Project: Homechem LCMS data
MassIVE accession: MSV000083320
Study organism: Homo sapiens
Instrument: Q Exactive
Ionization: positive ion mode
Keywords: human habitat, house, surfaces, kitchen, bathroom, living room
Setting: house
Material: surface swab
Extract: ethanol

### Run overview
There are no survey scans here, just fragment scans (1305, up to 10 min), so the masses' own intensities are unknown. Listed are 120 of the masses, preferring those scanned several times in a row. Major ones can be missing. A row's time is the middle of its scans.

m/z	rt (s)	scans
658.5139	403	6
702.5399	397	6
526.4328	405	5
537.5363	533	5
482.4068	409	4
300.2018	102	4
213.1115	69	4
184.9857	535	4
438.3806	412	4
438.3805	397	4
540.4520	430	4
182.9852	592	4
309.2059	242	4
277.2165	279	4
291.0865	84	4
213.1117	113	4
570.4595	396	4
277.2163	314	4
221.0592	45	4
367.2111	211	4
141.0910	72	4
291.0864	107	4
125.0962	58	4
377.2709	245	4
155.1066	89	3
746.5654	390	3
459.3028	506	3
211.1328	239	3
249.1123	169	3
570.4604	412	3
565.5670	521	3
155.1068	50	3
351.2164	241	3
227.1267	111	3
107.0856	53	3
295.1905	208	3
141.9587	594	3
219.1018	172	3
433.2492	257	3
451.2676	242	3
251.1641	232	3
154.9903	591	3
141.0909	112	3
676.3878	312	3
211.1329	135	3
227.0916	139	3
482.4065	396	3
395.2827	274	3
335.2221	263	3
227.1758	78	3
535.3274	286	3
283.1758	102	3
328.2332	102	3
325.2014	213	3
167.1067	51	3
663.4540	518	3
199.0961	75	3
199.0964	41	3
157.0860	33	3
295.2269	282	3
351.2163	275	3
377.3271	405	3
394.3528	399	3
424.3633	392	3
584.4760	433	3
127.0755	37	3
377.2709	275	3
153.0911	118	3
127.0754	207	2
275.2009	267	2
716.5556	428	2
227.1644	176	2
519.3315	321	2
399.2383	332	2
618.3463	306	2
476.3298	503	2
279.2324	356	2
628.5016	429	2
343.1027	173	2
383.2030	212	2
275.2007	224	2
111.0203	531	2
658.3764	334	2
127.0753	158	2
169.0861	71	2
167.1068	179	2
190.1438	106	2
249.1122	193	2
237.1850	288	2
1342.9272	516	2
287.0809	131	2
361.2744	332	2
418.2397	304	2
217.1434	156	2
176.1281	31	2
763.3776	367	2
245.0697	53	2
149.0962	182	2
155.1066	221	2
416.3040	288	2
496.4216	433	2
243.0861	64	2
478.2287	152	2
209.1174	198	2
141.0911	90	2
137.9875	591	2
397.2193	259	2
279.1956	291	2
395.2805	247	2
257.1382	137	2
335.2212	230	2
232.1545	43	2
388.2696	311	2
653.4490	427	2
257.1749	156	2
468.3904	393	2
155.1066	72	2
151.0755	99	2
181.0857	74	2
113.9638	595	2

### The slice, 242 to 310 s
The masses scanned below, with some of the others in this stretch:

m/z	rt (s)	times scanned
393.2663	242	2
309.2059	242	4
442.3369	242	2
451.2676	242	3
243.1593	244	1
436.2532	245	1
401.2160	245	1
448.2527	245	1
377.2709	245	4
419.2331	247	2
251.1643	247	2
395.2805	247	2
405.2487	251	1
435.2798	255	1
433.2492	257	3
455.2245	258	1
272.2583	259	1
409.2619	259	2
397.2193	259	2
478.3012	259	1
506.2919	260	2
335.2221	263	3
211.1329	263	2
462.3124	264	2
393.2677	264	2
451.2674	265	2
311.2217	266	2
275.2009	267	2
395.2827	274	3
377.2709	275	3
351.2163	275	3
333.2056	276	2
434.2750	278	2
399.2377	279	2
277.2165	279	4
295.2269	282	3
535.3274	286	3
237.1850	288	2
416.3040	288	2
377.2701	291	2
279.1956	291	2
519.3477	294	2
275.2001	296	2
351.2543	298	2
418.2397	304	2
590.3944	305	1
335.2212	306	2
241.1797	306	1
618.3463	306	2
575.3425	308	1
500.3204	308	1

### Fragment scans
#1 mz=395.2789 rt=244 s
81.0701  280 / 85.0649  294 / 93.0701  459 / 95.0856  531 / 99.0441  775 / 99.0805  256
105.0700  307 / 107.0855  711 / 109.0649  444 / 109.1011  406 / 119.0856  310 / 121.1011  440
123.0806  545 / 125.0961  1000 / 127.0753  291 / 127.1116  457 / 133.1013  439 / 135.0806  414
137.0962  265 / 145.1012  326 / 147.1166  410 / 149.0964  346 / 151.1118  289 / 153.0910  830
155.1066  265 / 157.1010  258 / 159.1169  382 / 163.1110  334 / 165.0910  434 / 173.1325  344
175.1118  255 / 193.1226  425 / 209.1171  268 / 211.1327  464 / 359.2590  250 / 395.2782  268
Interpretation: Ion C23H39O5+, likely [M+H]+ of C23H38O5; structure open. A better scan would help confirm this. Estimated probability 0.79.
Fragment ions: 395.2782 = precursor; 359.2590 = C23H35O3+ (2 H2O lost); 211.1327 = C12H19O3+ (C11H20O2 lost); 209.1171 = C12H17O3+ (C11H22O2 lost); 193.1226 = C12H17O2+; 175.1118 = C12H15O+; 173.1325 = C13H17+; 165.0910 = C10H13O2+; 163.1110 = C11H15O+; 159.1169 = C12H15+; 157.1010 = C12H13+; 155.1066 = C9H15O2+; 153.0910 = C9H13O2+; 151.1118 = C10H15O+; 149.0964 = C10H13O+; 147.1166 = C11H15+; 145.1012 = C11H13+; 137.0962 = C9H13O+; 135.0806 = C9H11O+; 133.1013 = C10H13+; 127.1116 = C8H15O+; 127.0753 = C7H11O2+; 125.0961 = C8H13O+; 123.0806 = C8H11O+; 121.1011 = C9H13+; 119.0856 = C9H11+; 109.1011 = C8H13+; 109.0649 = C7H9O+; 107.0855 = C8H11+; 105.0700 = C8H9+; 99.0805 = C6H11O+; 99.0441 = C5H7O2+; 95.0856 = C7H11+; 93.0701 = C7H9+; 85.0649 = C5H9O+; 81.0701 = C6H9+

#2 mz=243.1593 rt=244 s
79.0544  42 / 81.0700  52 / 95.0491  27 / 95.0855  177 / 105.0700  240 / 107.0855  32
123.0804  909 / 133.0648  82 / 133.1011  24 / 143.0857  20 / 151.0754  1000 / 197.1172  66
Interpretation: Ion C13H23O4+, likely [M+H]+ of C13H22O4; structure open. Estimated probability 0.92.
Fragment ions: 197.1172 = C11H17O3+ (C2H6O lost); 133.0648 = C9H9O+; 123.0804 = C8H11O+ (C5H12O3 lost); 105.0700 = C8H9+; 95.0855 = C7H11+ (C6H12O4 lost); 81.0700 = C6H9+ (C7H14O4 lost); 79.0544 = C6H7+ (C7H16O4 lost)

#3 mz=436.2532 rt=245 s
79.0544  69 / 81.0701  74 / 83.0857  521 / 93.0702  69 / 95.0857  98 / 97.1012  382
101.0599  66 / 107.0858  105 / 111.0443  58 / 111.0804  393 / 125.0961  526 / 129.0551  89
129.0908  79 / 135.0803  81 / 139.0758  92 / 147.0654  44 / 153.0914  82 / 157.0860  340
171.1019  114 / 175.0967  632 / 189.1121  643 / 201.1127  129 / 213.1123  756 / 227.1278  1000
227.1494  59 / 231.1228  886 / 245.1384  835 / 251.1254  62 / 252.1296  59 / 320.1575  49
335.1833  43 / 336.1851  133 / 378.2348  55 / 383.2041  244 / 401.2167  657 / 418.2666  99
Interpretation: Best ion formula, uncertain: C20H38NO9+.
Fragment ions: 401.2167 = C20H33O8+ (H2O + NH3 lost); 245.1384 = C12H21O5+ (C8H17NO4 lost); 231.1228 = C11H19O5+; 227.1278 = C12H19O4+; 213.1123 = C11H17O4+; 201.1127 = C10H17O4+; 189.1121 = C9H17O4+; 175.0967 = C8H15O4+; 171.1019 = C9H15O3+; 157.0860 = C8H13O3+; 153.0914 = C9H13O2+; 147.0654 = C6H11O4+; 139.0758 = C8H11O2+; 135.0803 = C9H11O+; 129.0908 = C7H13O2+; 129.0551 = C6H9O3+; 125.0961 = C8H13O+; 111.0804 = C7H11O+; 111.0443 = C6H7O2+; 107.0858 = C8H11+; 101.0599 = C5H9O2+; 97.1012 = C7H13+; 95.0857 = C7H11+; 93.0702 = C7H9+; 83.0857 = C6H11+; 81.0701 = C6H9+; 79.0544 = C6H7+

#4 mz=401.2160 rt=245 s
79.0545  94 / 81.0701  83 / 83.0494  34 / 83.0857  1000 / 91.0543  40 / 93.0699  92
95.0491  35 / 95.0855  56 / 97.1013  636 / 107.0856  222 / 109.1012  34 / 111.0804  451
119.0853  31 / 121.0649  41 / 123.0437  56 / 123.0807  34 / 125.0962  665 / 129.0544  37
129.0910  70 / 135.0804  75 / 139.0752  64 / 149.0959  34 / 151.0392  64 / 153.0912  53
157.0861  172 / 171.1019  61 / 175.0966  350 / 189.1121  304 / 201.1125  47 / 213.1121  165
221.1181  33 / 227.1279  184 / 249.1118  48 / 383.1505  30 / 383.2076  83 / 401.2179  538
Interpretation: Best ion formula, uncertain: C20H33O8+. Estimated probability 0.70.
Fragment ions: 401.2179 = precursor; 383.2076 = C20H31O7+ (H2O lost); 227.1279 = C12H19O4+ (C8H14O4 lost); 213.1121 = C11H17O4+ (C9H16O4 lost); 201.1125 = C10H17O4+; 189.1121 = C9H17O4+; 175.0966 = C8H15O4+; 171.1019 = C9H15O3+; 157.0861 = C8H13O3+; 153.0912 = C9H13O2+; 151.0392 = C8H7O3+; 139.0752 = C8H11O2+; 135.0804 = C9H11O+; 129.0910 = C7H13O2+; 125.0962 = C8H13O+; 123.0437 = C7H7O2+; 121.0649 = C8H9O+; 111.0804 = C7H11O+; 107.0856 = C8H11+; 97.1013 = C7H13+; 95.0855 = C7H11+; 93.0699 = C7H9+; 83.0857 = C6H11+; 81.0701 = C6H9+; 79.0545 = C6H7+

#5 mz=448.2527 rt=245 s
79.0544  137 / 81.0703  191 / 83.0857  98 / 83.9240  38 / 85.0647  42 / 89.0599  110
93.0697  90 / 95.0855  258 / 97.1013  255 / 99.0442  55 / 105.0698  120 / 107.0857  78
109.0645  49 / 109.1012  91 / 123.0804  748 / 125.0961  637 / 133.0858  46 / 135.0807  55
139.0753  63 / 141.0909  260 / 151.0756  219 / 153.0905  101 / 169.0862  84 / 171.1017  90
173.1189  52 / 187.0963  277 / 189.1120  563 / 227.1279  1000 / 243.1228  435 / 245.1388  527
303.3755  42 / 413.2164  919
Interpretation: Best ion formula, uncertain: C21H38NO9+.
Fragment ions: 413.2164 = C21H33O8+ (H2O + NH3 lost); 245.1388 = C12H21O5+; 243.1228 = C12H19O5+; 227.1279 = C12H19O4+; 189.1120 = C9H17O4+; 187.0963 = C9H15O4+; 171.1017 = C9H15O3+; 169.0862 = C9H13O3+; 153.0905 = C9H13O2+; 151.0756 = C9H11O2+; 141.0909 = C8H13O2+; 139.0753 = C8H11O2+; 135.0807 = C9H11O+; 133.0858 = C6H13O3+; 125.0961 = C8H13O+; 123.0804 = C8H11O+; 109.1012 = C8H13+; 109.0645 = C7H9O+; 107.0857 = C8H11+; 105.0698 = C8H9+; 99.0442 = C5H7O2+; 97.1013 = C7H13+; 95.0855 = C7H11+; 93.0697 = C7H9+; 89.0599 = C4H9O2+; 85.0647 = C5H9O+; 83.0857 = C6H11+; 81.0703 = C6H9+; 79.0544 = C6H7+

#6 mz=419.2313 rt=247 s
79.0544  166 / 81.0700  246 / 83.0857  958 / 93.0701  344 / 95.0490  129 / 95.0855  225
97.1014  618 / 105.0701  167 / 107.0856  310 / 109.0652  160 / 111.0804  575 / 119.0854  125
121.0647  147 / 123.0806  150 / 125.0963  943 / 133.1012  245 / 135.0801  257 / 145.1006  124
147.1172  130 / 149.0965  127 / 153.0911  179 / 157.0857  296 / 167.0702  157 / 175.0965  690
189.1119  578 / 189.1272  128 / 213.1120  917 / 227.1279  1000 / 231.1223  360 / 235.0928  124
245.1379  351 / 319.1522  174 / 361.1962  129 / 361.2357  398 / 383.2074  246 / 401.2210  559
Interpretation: Neutral losses: H2O to 401.2210. By mass alone: 157.0857 C8H13O3+, 149.0965 C10H13O+, 147.1172 C11H15+, 135.0801 C9H11O+, 133.1012 C10H13+, 125.0963 C8H13O+, 123.0806 C8H11O+, 121.0647 C8H9O+, 119.0854 C9H11+, 111.0804 C7H11O+, 109.0652 C7H9O+, 107.0856 C8H11+, 105.0701 C8H9+, 97.1014 C7H13+, 95.0855 C7H11+, 95.0490 C6H7O+, 93.0701 C7H9+, 83.0857 C6H11+, 81.0700 C6H9+, 79.0544 C6H7+.

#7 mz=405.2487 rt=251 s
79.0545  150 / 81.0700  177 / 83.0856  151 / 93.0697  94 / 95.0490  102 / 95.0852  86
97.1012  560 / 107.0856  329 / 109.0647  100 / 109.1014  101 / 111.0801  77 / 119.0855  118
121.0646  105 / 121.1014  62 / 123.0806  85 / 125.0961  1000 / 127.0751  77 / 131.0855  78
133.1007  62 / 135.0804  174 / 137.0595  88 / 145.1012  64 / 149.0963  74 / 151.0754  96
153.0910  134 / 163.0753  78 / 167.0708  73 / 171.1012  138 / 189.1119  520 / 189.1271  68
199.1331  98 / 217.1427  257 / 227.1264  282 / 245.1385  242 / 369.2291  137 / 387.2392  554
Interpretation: Best ion formula, uncertain: C20H37O8+.
Fragment ions: 387.2392 = C20H35O7+ (H2O lost); 245.1385 = C12H21O5+ (C8H16O3 lost); 217.1427 = C11H21O4+ (C9H16O4 lost); 199.1331 = C11H19O3+; 189.1271 = C13H17O+; 189.1119 = C9H17O4+; 171.1012 = C9H15O3+; 167.0708 = C9H11O3+; 163.0753 = C10H11O2+; 153.0910 = C9H13O2+; 151.0754 = C9H11O2+; 149.0963 = C10H13O+; 145.1012 = C11H13+; 137.0595 = C8H9O2+; 135.0804 = C9H11O+; 133.1007 = C10H13+; 131.0855 = C10H11+; 127.0751 = C7H11O2+; 125.0961 = C8H13O+; 123.0806 = C8H11O+; 121.1014 = C9H13+; 121.0646 = C8H9O+; 119.0855 = C9H11+; 111.0801 = C7H11O+; 109.1014 = C8H13+; 109.0647 = C7H9O+; 107.0856 = C8H11+; 97.1012 = C7H13+; 95.0852 = C7H11+; 95.0490 = C6H7O+; 93.0697 = C7H9+; 83.0856 = C6H11+; 81.0700 = C6H9+; 79.0545 = C6H7+

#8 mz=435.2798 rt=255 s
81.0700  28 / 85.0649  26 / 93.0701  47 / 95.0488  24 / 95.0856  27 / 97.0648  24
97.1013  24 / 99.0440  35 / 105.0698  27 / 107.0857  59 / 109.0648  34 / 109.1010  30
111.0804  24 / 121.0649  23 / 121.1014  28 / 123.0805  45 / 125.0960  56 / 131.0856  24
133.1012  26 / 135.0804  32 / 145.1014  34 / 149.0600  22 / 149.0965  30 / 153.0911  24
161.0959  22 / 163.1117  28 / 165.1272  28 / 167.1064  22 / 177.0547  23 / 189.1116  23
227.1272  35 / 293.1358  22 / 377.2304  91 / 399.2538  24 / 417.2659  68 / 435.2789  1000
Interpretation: By mass alone: 165.1272 C11H17O+, 163.1117 C11H15O+, 153.0911 C9H13O2+, 149.0965 C10H13O+, 145.1014 C11H13+, 135.0804 C9H11O+, 133.1012 C10H13+, 131.0856 C10H11+, 125.0960 C8H13O+, 123.0805 C8H11O+, 121.1014 C9H13+, 121.0649 C8H9O+, 111.0804 C7H11O+, 109.1010 C8H13+, 109.0648 C7H9O+, 107.0857 C8H11+, 105.0698 C8H9+, 99.0440 C5H7O2+, 97.1013 C7H13+, 97.0648 C6H9O+, 95.0856 C7H11+, 95.0488 C6H7O+, 93.0701 C7H9+, 85.0649 C5H9O+, 81.0700 C6H9+.

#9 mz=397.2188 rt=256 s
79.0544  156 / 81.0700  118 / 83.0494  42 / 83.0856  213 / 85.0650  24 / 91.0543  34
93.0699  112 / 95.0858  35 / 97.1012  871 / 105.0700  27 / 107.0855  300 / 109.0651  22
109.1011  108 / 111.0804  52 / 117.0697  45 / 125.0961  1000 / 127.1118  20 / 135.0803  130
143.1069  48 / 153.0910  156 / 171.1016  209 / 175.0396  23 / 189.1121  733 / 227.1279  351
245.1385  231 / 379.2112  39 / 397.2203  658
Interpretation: By mass alone: 171.1016 C9H15O3+, 135.0803 C9H11O+, 125.0961 C8H13O+, 111.0804 C7H11O+, 109.1011 C8H13+, 107.0855 C8H11+, 97.1012 C7H13+, 93.0699 C7H9+, 83.0856 C6H11+, 81.0700 C6H9+, 79.0544 C6H7+. Formula candidates: C16H33N2O9+, score 0.48; C19H34NaO7+, score 0.09.

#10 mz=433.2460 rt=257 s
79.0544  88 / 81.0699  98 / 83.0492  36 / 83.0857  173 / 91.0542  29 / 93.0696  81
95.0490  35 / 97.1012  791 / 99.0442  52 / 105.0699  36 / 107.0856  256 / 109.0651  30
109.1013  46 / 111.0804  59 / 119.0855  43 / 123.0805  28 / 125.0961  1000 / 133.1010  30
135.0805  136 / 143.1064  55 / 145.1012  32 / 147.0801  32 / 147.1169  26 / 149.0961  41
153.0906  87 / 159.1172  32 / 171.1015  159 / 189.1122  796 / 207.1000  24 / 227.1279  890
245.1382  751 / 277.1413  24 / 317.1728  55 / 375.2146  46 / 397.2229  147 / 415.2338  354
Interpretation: Reads as magnesium adduct ion (MgC18H39N3O5S+). Estimated probability 0.54.

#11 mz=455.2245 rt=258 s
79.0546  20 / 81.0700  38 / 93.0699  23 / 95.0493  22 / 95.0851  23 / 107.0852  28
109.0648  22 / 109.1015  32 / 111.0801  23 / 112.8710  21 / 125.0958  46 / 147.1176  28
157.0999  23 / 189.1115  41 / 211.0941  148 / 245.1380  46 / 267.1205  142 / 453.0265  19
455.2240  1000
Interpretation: Best ion formula, uncertain: C21H36NaO9+.
Fragment ions: 455.2240 = precursor; 267.1205 = C12H20NaO5+ (C9H16O4 lost); 245.1380 = C12H21O5+; 211.0941 = C9H16NaO4+; 189.1115 = C9H17O4+; 147.1176 = C11H15+; 125.0958 = C8H13O+; 111.0801 = C7H11O+; 109.1015 = C8H13+; 109.0648 = C7H9O+; 107.0852 = C8H11+; 95.0851 = C7H11+; 95.0493 = C6H7O+; 93.0699 = C7H9+; 81.0700 = C6H9+; 79.0546 = C6H7+

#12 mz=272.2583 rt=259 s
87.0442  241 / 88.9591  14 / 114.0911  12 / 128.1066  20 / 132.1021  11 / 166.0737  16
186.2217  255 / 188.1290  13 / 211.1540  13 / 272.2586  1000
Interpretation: Likely 3-carboxypropyl-decyl-dimethylazanium, CCCCCCCCCC[N+](C)(C)CCCC(=O)O or a close isomer (C16H34NO2, [M]+). Estimated probability 0.76.
Fragment ions: 272.2586 = precursor; 186.2217 = C12H28N+ (C4H6O2 lost); 132.1021 = C6H14NO2+ (C10H20 lost); 128.1066 = C7H14NO+ (C9H20O lost); 114.0911 = C6H12NO+ (C10H22O lost); 87.0442 = C4H7O2+ (C12H27N lost)

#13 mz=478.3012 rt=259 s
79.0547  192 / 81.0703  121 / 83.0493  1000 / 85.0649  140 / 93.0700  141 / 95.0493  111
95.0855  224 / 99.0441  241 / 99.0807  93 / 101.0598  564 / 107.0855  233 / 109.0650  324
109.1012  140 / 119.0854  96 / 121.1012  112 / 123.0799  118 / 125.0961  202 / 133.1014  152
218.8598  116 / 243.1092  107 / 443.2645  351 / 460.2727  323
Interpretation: Best ion formula, uncertain: C23H44NO9+. Estimated probability 0.85.
Fragment ions: 443.2645 = C23H39O8+ (H2O + NH3 lost); 133.1014 = C10H13+; 125.0961 = C8H13O+; 123.0799 = C8H11O+; 121.1012 = C9H13+; 119.0854 = C9H11+; 109.1012 = C8H13+; 109.0650 = C7H9O+; 107.0855 = C8H11+; 101.0598 = C5H9O2+; 99.0807 = C6H11O+; 99.0441 = C5H7O2+; 95.0855 = C7H11+; 95.0493 = C6H7O+; 93.0700 = C7H9+; 85.0649 = C5H9O+; 83.0493 = C5H7O+; 81.0703 = C6H9+; 79.0547 = C6H7+

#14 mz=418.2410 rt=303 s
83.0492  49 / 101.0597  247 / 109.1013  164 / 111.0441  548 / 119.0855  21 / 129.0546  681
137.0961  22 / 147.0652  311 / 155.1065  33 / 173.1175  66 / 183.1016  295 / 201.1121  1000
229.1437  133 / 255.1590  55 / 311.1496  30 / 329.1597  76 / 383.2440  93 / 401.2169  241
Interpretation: By mass alone: 173.1175 C9H17O3+, 147.0652 C6H11O4+, 129.0546 C6H9O3+, 111.0441 C6H7O2+, 109.1013 C8H13+, 101.0597 C5H9O2+. Formula candidates: C18H37NNaO8+, score 0.35.

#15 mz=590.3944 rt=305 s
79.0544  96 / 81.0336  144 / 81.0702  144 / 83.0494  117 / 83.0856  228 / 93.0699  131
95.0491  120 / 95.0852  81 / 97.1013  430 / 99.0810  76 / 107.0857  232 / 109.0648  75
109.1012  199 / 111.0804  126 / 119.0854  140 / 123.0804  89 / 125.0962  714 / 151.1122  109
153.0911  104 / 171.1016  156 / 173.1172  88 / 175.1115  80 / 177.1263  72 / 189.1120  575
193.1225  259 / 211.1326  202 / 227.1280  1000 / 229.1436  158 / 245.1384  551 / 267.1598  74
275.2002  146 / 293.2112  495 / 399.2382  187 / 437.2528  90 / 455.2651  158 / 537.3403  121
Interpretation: By mass alone: 173.1172 C9H17O3+, 171.1016 C9H15O3+, 151.1122 C10H15O+, 125.0962 C8H13O+, 123.0804 C8H11O+, 119.0854 C9H11+, 111.0804 C7H11O+, 109.1012 C8H13+, 109.0648 C7H9O+, 107.0857 C8H11+, 99.0810 C6H11O+, 97.1013 C7H13+, 95.0852 C7H11+, 95.0491 C6H7O+, 93.0699 C7H9+, 83.0856 C6H11+, 83.0494 C5H7O+, 81.0702 C6H9+, 81.0336 C5H5O+, 79.0544 C6H7+.

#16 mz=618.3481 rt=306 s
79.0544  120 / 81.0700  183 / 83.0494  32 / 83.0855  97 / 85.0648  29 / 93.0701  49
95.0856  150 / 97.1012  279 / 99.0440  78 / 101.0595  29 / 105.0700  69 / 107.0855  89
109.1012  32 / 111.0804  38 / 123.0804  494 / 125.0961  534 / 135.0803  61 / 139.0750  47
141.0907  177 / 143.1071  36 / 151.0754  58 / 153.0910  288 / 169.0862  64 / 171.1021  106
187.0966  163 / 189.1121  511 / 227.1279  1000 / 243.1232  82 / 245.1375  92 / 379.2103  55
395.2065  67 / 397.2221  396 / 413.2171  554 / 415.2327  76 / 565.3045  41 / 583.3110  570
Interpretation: Best ion formula, uncertain: C30H52NO12+. This ion alone may not settle the call. Estimated probability 0.63.
Fragment ions: 583.3110 = C30H47O11+ (H2O + NH3 lost); 415.2327 = C21H35O8+; 413.2171 = C21H33O8+; 397.2221 = C21H33O7+; 395.2065 = C21H31O7+; 245.1375 = C12H21O5+; 243.1232 = C12H19O5+; 227.1279 = C12H19O4+; 189.1121 = C9H17O4+; 187.0966 = C9H15O4+; 171.1021 = C9H15O3+; 169.0862 = C9H13O3+; 153.0910 = C9H13O2+; 151.0754 = C9H11O2+; 141.0907 = C8H13O2+; 139.0750 = C8H11O2+; 135.0803 = C9H11O+; 125.0961 = C8H13O+; 123.0804 = C8H11O+; 107.0855 = C8H11+; 105.0700 = C8H9+; 99.0440 = C5H7O2+; 97.1012 = C7H13+; 95.0856 = C7H11+; 93.0701 = C7H9+; 83.0855 = C6H11+; 81.0700 = C6H9+; 79.0544 = C6H7+

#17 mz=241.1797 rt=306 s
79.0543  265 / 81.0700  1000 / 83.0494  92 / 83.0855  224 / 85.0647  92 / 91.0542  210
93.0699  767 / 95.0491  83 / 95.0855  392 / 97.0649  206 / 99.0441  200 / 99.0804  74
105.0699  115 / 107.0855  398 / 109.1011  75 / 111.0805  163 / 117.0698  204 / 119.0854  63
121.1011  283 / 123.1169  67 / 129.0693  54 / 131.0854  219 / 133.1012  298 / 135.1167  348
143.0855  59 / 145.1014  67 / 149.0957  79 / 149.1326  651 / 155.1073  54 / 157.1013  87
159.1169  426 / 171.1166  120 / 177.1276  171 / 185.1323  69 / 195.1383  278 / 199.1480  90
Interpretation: Tentatively the lipid FA 12:2;O ethyl ester (C14H24O3, [M+H]+). Estimated probability 0.58.
Fragment ions: 195.1383 = C12H19O2+ (C2H6O lost); 177.1276 = C12H17O+; 171.1166 = C13H15+; 159.1169 = C12H15+; 157.1013 = C12H13+; 155.1073 = C9H15O2+ (C5H10O lost); 149.1326 = C11H17+ (C3H8O3 lost); 145.1014 = C11H13+; 143.0855 = C11H11+; 135.1167 = C10H15+ (C4H10O3 lost); 131.0854 = C10H11+; 129.0693 = C10H9+; 123.1169 = C9H15+ (C5H10O3 lost); 121.1011 = C9H13+ (C5H12O3 lost); 119.0854 = C9H11+; 117.0698 = C9H9+; 111.0805 = C7H11O+ (C7H14O2 lost); 109.1011 = C8H13+ (C6H12O3 lost); 107.0855 = C8H11+ (C6H14O3 lost); 105.0699 = C8H9+; 99.0804 = C6H11O+ (C8H14O2 lost); 99.0441 = C5H7O2+ (C9H18O lost); 97.0649 = C6H9O+ (C8H16O2 lost); 95.0855 = C7H11+ (C7H14O3 lost); 95.0491 = C6H7O+ (C8H18O2 lost); 93.0699 = C7H9+ (C7H16O3 lost); 91.0542 = C7H7+; 85.0647 = C5H9O+ (C9H16O2 lost); 83.0855 = C6H11+ (C8H14O3 lost); 83.0494 = C5H7O+ (C9H18O2 lost); 81.0700 = C6H9+ (C8H16O3 lost); 79.0543 = C6H7+ (C8H18O3 lost)

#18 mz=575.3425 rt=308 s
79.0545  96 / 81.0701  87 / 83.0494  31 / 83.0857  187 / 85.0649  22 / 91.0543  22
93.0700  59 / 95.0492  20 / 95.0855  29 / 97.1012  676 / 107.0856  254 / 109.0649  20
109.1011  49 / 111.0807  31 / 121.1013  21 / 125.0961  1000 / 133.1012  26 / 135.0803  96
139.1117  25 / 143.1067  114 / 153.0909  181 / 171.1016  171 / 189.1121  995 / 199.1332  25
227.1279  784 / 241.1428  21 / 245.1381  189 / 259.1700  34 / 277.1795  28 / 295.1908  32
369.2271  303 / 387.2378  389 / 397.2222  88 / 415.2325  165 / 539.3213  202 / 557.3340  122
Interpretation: Best ion formula, uncertain: C29H51O11+.
Fragment ions: 557.3340 = C29H49O10+ (H2O lost); 539.3213 = C29H47O9+ (2 H2O lost); 415.2325 = C21H35O8+ (C8H16O3 lost); 397.2222 = C21H33O7+ (C8H18O4 lost); 387.2378 = C20H35O7+ (C9H16O4 lost); 369.2271 = C20H33O6+; 245.1381 = C12H21O5+; 227.1279 = C12H19O4+; 189.1121 = C9H17O4+; 171.1016 = C9H15O3+; 153.0909 = C9H13O2+; 143.1067 = C8H15O2+; 135.0803 = C9H11O+; 125.0961 = C8H13O+; 109.1011 = C8H13+; 107.0856 = C8H11+; 97.1012 = C7H13+; 93.0700 = C7H9+; 83.0857 = C6H11+; 81.0701 = C6H9+; 79.0545 = C6H7+

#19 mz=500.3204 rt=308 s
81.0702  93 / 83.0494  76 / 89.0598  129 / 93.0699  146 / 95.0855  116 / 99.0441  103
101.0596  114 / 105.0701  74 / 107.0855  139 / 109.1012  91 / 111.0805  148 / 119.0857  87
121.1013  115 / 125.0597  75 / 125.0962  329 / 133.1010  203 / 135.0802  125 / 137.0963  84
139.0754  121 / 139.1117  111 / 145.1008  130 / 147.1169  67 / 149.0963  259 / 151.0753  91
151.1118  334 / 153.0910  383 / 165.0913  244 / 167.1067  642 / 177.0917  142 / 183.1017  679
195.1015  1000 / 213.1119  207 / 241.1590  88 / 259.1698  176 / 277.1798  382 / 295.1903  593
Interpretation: Ion C26H46NO8+, likely [M+NH4]+ of C26H42O8; structure open. A better scan would help confirm this. Estimated probability 0.80.
Fragment ions: 295.1903 = C17H27O4+; 277.1798 = C17H25O3+; 259.1698 = C17H23O2+; 241.1590 = C17H21O+; 213.1119 = C11H17O4+; 195.1015 = C11H15O3+; 183.1017 = C10H15O3+; 177.0917 = C11H13O2+; 167.1067 = C10H15O2+; 165.0913 = C10H13O2+; 153.0910 = C9H13O2+; 151.1118 = C10H15O+; 151.0753 = C9H11O2+; 149.0963 = C10H13O+; 147.1169 = C11H15+; 145.1008 = C11H13+; 139.1117 = C9H15O+; 139.0754 = C8H11O2+; 137.0963 = C9H13O+; 135.0802 = C9H11O+; 133.1010 = C10H13+; 125.0962 = C8H13O+; 125.0597 = C7H9O2+; 121.1013 = C9H13+; 119.0857 = C9H11+; 111.0805 = C7H11O+; 109.1012 = C8H13+; 107.0855 = C8H11+; 105.0701 = C8H9+; 101.0596 = C5H9O2+; 99.0441 = C5H7O2+; 95.0855 = C7H11+; 93.0699 = C7H9+; 89.0598 = C4H9O2+; 83.0494 = C5H7O+; 81.0702 = C6H9+

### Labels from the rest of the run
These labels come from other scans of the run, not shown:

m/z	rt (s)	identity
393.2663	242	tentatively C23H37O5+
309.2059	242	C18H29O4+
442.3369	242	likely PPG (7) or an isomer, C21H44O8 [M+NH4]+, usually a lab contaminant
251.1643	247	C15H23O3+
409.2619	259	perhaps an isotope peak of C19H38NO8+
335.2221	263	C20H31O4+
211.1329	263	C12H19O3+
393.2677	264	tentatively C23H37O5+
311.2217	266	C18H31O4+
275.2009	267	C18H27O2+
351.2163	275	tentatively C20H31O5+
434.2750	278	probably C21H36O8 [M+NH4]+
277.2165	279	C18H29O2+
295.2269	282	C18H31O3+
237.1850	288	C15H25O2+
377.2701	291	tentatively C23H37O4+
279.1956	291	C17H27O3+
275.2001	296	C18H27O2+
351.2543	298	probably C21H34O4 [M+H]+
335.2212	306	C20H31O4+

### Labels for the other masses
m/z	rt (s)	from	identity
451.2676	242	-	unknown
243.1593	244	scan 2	probably C13H22O4 [M+H]+
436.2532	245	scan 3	tentatively C20H38NO9+
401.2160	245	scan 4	tentatively C20H33O8+
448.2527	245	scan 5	tentatively C21H38NO9+
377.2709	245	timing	probably [M+H-H2O]+ of the molecule that gives 395.2805 (C23H38O5)
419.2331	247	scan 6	unknown
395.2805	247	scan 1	probably C23H38O5 [M+H]+
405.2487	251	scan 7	tentatively C20H37O8+
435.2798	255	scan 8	unknown
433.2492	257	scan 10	probably a magnesium adduct ion
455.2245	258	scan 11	tentatively C21H36NaO9+
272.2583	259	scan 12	likely 3-carboxypropyl-decyl-dimethylazanium or an isomer, C16H34NO2 [M]+, usually a lab contaminant
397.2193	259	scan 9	unknown
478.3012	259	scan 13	tentatively C23H44NO9+
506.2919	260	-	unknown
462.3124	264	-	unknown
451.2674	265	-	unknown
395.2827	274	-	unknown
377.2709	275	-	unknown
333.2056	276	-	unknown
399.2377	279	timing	probably [M+H-H2O]+ of the molecule that gives 434.2750 (C21H36O8)
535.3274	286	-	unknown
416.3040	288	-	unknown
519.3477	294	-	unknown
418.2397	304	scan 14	unknown
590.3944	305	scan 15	unknown
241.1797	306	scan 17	tentatively FA 12:2;O ethyl ester, C14H24O3 [M+H]+
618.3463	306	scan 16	tentatively C30H52NO12+
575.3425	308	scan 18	tentatively C29H51O11+
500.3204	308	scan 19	probably C26H42O8 [M+NH4]+

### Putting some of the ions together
- At 247 s, 2 masses probably come from one molecule, C23H38O5: 395.2805 [M+H]+ and 377.2709 [M+H-H2O]+.
- At 278 s, 2 masses probably come from one molecule, C21H36O8: 434.2750 [M+NH4]+ and 399.2377 [M+H-H2O]+.